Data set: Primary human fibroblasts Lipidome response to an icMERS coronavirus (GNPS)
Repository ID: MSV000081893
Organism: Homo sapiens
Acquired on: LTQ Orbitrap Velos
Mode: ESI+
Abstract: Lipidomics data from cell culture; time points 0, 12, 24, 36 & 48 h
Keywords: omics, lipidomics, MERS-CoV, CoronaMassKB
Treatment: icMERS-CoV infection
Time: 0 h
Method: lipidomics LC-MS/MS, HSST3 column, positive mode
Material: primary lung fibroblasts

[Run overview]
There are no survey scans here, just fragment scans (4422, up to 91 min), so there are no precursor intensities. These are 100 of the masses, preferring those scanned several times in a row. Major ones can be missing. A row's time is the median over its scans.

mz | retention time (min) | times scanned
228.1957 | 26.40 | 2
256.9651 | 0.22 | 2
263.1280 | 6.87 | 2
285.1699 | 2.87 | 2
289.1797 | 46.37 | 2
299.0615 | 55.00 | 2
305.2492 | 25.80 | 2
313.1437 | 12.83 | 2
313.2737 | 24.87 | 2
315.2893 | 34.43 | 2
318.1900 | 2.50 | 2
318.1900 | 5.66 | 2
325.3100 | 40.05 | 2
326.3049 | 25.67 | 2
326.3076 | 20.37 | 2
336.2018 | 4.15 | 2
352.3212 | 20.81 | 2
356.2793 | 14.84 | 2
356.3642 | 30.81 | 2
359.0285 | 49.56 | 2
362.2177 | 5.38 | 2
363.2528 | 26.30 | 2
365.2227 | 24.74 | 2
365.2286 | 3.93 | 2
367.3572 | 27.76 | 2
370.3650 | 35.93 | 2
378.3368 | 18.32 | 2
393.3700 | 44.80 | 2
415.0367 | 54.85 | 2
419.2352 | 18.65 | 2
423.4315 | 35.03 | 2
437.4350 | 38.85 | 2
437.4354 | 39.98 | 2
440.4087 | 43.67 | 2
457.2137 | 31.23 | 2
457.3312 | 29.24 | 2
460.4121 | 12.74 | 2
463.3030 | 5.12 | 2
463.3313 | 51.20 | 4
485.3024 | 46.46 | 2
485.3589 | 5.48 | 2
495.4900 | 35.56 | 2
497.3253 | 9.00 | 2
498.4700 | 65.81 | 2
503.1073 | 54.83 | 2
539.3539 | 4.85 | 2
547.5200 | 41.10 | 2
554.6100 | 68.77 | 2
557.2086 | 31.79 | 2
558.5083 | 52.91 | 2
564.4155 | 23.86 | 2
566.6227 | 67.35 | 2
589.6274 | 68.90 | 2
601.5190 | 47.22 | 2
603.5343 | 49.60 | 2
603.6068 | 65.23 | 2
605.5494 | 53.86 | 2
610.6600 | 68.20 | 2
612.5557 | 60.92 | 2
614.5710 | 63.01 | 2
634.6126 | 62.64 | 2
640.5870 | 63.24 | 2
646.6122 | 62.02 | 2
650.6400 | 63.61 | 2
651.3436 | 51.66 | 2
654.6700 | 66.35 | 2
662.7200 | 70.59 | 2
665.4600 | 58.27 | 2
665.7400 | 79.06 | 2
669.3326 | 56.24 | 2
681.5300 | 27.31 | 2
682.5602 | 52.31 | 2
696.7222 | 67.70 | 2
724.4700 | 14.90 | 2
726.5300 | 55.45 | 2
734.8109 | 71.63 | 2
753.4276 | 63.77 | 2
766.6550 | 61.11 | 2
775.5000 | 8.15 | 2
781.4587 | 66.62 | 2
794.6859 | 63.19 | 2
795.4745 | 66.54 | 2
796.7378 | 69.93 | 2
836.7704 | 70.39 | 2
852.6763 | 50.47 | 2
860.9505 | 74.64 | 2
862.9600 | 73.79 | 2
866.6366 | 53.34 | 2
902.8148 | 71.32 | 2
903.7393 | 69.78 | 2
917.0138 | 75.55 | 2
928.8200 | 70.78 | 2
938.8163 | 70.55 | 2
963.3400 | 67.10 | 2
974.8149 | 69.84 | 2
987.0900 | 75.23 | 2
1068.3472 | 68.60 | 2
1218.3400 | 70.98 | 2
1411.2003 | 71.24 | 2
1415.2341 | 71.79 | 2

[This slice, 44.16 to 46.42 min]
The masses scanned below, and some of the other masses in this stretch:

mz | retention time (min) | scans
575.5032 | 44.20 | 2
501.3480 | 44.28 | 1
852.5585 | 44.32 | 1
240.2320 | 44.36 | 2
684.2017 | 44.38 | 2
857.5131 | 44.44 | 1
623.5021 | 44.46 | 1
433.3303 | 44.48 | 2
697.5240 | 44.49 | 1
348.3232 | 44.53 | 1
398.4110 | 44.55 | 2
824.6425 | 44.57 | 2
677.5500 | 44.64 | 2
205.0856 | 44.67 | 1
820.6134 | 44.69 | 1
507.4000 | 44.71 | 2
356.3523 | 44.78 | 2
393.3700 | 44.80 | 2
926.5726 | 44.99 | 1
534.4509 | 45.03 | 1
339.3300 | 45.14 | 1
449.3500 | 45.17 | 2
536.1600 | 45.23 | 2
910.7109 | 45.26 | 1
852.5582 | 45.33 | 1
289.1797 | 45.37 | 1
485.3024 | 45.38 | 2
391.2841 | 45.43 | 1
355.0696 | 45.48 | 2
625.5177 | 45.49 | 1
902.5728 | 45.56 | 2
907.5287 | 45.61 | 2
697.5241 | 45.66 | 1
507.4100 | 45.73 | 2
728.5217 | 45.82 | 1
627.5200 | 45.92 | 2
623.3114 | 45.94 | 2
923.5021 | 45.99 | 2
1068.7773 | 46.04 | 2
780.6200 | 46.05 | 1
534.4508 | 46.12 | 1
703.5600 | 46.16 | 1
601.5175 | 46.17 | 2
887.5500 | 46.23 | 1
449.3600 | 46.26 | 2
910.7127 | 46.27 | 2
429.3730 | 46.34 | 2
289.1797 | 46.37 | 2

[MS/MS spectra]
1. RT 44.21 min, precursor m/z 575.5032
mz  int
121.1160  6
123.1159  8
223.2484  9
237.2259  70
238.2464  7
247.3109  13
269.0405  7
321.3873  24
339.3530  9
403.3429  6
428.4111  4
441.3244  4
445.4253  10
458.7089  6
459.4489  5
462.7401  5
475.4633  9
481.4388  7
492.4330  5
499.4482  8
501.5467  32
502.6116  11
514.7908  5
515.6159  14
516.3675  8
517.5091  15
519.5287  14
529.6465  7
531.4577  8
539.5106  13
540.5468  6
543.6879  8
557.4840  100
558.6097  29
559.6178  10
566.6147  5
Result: Tentative composition C37H67O4+.

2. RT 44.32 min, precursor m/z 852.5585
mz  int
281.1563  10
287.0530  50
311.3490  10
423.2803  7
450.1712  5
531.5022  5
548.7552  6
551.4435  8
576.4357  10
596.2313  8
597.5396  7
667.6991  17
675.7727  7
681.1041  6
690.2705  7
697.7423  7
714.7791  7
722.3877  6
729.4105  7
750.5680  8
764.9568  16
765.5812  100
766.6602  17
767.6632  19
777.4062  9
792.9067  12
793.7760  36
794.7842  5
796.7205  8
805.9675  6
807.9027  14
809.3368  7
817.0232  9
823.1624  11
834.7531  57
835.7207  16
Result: Tentative composition C43H83NO13P+. Another ion of the same compound would help confirm this. Much of the strong signal is not assigned to this ion.

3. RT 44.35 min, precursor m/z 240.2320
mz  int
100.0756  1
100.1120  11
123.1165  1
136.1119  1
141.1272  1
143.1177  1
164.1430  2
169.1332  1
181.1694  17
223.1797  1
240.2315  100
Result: Tentative composition C15H30NO+.

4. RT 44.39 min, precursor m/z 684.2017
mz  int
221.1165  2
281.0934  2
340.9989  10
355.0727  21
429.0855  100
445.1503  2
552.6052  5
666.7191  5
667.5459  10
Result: Likely siloxane background ion. A better scan would help confirm this. Estimated probability 0.93.

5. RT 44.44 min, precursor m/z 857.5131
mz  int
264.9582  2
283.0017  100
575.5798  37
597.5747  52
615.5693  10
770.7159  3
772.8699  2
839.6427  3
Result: Tentative composition C43H79NaO13P+. A better scan would help confirm this.

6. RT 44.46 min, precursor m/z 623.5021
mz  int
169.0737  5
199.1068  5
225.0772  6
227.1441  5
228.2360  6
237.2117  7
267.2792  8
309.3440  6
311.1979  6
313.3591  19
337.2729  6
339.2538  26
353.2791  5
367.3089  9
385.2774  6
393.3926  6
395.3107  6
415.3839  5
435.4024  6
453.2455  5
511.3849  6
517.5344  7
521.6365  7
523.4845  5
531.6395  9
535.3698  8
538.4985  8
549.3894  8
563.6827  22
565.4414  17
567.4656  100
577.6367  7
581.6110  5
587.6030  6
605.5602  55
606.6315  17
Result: The ion is C41H67O4+. A better scan would help confirm this. Much of the strong signal is not assigned to this ion.

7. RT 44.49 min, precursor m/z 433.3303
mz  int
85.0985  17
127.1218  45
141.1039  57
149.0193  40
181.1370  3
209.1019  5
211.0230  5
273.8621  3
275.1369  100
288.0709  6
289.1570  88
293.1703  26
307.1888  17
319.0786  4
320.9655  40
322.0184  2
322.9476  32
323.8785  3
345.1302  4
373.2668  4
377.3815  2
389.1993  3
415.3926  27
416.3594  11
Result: Tentative composition C27H45O4+. A better scan would help confirm this. Much of the strong signal is not assigned to this ion.

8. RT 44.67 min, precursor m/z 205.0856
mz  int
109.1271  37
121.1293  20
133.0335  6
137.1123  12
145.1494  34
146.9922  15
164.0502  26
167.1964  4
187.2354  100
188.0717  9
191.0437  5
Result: Tentative composition C12H13O3+. A better scan would help confirm this. Much of the strong signal is not assigned to this ion.

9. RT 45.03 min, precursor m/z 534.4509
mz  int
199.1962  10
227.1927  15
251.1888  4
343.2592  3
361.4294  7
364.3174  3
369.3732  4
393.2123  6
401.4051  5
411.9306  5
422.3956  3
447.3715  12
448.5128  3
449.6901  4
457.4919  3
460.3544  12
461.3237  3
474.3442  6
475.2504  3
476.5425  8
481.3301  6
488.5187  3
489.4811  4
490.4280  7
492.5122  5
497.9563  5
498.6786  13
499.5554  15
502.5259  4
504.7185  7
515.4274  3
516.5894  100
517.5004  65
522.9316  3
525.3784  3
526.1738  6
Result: Tentative composition C33H60NO4+. A better scan would help confirm this.

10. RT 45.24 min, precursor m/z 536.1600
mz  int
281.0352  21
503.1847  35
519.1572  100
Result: Likely siloxane background ion. A better scan would help confirm this. Estimated probability 0.93.

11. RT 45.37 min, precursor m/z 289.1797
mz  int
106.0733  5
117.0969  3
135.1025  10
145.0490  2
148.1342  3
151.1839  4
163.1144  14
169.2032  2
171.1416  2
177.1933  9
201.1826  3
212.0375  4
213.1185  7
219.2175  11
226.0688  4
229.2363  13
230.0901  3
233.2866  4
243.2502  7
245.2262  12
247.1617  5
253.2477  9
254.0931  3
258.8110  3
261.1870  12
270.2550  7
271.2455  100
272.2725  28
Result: Tentative composition C18H25O3+. Much of the strong signal is not assigned to this ion.

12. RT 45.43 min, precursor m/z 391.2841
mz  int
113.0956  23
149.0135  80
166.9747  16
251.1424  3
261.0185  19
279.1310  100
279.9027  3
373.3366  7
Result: Tentative composition C24H39O4+. A better scan would help confirm this. Much of the strong signal is not assigned to this ion.

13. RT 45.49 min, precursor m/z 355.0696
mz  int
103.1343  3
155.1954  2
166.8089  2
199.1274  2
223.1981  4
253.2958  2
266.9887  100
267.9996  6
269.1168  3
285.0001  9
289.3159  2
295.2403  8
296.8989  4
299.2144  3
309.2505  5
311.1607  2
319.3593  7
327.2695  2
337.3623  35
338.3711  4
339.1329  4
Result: Likely siloxane background ion. A better scan would help confirm this. Estimated probability 0.93.

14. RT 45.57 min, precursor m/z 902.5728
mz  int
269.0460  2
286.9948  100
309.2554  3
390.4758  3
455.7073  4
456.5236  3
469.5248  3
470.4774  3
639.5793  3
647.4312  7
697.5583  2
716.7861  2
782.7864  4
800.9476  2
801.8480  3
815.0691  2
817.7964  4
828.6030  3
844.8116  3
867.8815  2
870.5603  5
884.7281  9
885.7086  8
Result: Lipid PI 38:5 (C47H81O13P, [M+NH4]+); chains and positions are not fixed. Another ion of the same compound would help confirm this. Estimated probability 0.91.
Annotated peaks: 286.9948 C10H8O8P+

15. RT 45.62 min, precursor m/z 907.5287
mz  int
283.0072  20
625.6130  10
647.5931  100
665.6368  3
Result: Appears at about the same time as scan 14, and together they fit one molecule, C47H81O13P, as [M+NH4]+ there and [M+Na]+ here. The ion is then C47H81NaO13P+.
Annotated peaks: 647.5931 C42H79O4+

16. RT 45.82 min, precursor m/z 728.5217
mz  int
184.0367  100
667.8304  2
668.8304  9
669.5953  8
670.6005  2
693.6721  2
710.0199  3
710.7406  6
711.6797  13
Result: C40H75NO8P+; most likely C40H74NO8P as [M+H]+. No structure assigned. Estimated probability 0.77. Likely class: Glycerophospholipids.
Annotated peaks: 184.0367 C4H11NO5P+

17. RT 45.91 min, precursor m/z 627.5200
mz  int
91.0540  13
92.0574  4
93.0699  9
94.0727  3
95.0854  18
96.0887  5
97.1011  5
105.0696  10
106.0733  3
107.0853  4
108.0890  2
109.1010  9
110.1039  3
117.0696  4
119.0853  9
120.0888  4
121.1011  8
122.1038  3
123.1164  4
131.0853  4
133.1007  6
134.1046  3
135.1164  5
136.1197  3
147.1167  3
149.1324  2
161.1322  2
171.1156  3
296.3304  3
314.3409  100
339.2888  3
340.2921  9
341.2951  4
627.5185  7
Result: Small ions: 133.1007 C10H13+, 121.1011 C9H13+, 119.0853 C9H11+, 109.1010 C8H13+, 105.0696 C8H9+, 97.1011 C7H13+, 95.0854 C7H11+, 93.0699 C7H9+, 91.0540 C7H7+.

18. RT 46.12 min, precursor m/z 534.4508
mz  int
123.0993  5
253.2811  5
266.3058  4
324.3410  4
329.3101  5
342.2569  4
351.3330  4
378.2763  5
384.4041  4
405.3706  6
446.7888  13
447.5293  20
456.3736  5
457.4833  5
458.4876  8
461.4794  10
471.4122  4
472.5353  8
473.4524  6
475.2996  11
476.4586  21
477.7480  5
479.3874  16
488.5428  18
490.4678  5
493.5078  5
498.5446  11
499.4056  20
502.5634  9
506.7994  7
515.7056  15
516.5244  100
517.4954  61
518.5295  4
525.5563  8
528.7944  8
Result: Tentative composition C33H60NO4+.

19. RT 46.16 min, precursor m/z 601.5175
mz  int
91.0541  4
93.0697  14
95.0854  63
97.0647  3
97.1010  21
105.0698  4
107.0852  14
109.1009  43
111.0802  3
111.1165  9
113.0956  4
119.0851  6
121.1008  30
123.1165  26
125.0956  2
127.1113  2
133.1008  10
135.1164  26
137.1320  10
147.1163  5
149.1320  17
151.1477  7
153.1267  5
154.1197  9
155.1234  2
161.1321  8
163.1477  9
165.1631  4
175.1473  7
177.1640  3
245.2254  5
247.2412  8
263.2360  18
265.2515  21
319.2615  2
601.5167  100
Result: C39H69O4+; most likely C39H70O5 as [M+H-H2O]+. No structure assigned. Estimated probability 0.83.
Annotated peaks: 91.0541 C7H7+ | 93.0697 C7H9+ | 95.0854 C7H11+ | 97.0647 C6H9O+ | 97.1010 C7H13+ | 105.0698 C8H9+ | 107.0852 C8H11+ | 109.1009 C8H13+ | 111.0802 C7H11O+ | 111.1165 C8H15+ | 113.0956 C7H13O+ | 119.0851 C9H11+ | 121.1008 C9H13+ | 123.1165 C9H15+ | 133.1008 C10H13+ | 135.1164 C10H15+ | 137.1320 C10H17+ | 147.1163 C11H15+ | 149.1320 C11H17+ | 151.1477 C11H19+ | 153.1267 C10H17O+ | 161.1321 C12H17+ | 163.1477 C12H19+ | 165.1631 C12H21+ | 175.1473 C13H19+ | 177.1640 C13H21+ | 245.2254 C18H29+ | 247.2412 C18H31+ | 263.2360 C18H31O+ | 265.2515 C18H33O+ | 601.5167 precursor

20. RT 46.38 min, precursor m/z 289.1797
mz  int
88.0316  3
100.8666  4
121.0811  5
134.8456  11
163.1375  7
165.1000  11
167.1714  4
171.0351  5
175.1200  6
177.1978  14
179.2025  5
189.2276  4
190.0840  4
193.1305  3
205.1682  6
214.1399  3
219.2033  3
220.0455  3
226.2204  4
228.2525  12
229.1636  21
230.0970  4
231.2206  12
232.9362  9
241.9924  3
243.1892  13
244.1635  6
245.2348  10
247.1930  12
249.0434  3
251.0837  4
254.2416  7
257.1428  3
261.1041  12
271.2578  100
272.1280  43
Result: The ion is C18H25O3+. A better scan would help confirm this. Much of the strong signal is not assigned to this ion.

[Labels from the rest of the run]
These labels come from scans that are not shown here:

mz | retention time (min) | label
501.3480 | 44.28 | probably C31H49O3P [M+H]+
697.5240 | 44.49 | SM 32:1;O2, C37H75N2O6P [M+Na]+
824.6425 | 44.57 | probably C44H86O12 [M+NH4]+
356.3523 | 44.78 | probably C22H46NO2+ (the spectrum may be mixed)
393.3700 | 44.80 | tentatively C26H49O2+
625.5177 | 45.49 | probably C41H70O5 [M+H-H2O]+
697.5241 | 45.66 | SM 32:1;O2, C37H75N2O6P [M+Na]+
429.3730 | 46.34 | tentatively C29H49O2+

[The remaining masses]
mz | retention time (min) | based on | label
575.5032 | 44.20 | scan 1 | tentatively C37H67O4+
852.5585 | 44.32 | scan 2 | tentatively C43H83NO13P+ (the spectrum may be mixed)
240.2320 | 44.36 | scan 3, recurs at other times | tentatively C15H30NO+ (perhaps background, or a peak's tail)
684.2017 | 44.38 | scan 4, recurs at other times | probably a siloxane background ion (perhaps background, or a peak's tail)
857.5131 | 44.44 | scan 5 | tentatively C43H79NaO13P+
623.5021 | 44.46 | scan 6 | probably C41H67O4+ (the spectrum may be mixed)
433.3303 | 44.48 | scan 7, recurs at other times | tentatively C27H45O4+ (the spectrum may be mixed) (perhaps background, or a peak's tail)
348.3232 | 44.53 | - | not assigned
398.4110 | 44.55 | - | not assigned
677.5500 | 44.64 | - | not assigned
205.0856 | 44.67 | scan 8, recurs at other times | tentatively C12H13O3+ (the spectrum may be mixed) (perhaps background, or a peak's tail)
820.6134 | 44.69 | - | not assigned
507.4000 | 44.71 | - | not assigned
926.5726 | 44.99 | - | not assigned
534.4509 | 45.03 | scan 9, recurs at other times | tentatively C33H60NO4+ (perhaps background, or a peak's tail)
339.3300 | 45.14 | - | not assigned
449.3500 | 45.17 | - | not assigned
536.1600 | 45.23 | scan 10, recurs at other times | probably a siloxane background ion (perhaps background, or a peak's tail)
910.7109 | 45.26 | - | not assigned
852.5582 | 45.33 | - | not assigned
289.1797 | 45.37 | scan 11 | tentatively C18H25O3+ (the spectrum may be mixed)
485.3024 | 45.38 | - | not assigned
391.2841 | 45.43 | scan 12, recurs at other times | tentatively C24H39O4+ (the spectrum may be mixed) (perhaps background, or a peak's tail)
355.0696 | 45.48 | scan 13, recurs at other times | probably a siloxane background ion (perhaps background, or a peak's tail)
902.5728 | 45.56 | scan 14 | likely PI 38:5, C47H81O13P [M+NH4]+
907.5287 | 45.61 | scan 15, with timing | probably [M+Na]+ of the molecule that gives 902.5728 (likely PI 38:5)
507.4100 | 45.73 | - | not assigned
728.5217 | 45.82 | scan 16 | probably C40H74NO8P [M+H]+
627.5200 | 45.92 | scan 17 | not assigned
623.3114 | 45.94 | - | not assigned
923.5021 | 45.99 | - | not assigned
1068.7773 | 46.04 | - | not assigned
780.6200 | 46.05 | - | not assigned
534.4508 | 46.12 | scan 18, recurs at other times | tentatively C33H60NO4+ (perhaps background, or a peak's tail)
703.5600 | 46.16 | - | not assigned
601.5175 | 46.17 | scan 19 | probably C39H70O5 [M+H-H2O]+
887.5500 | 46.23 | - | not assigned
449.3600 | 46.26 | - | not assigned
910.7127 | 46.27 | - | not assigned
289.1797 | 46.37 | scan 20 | probably C18H25O3+ (the spectrum may be mixed)

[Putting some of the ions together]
- At 45.56 min, 2 masses probably come from one molecule, likely PI 38:5 (C47H81O13P): 902.5728 [M+NH4]+ and 907.5287 [M+Na]+.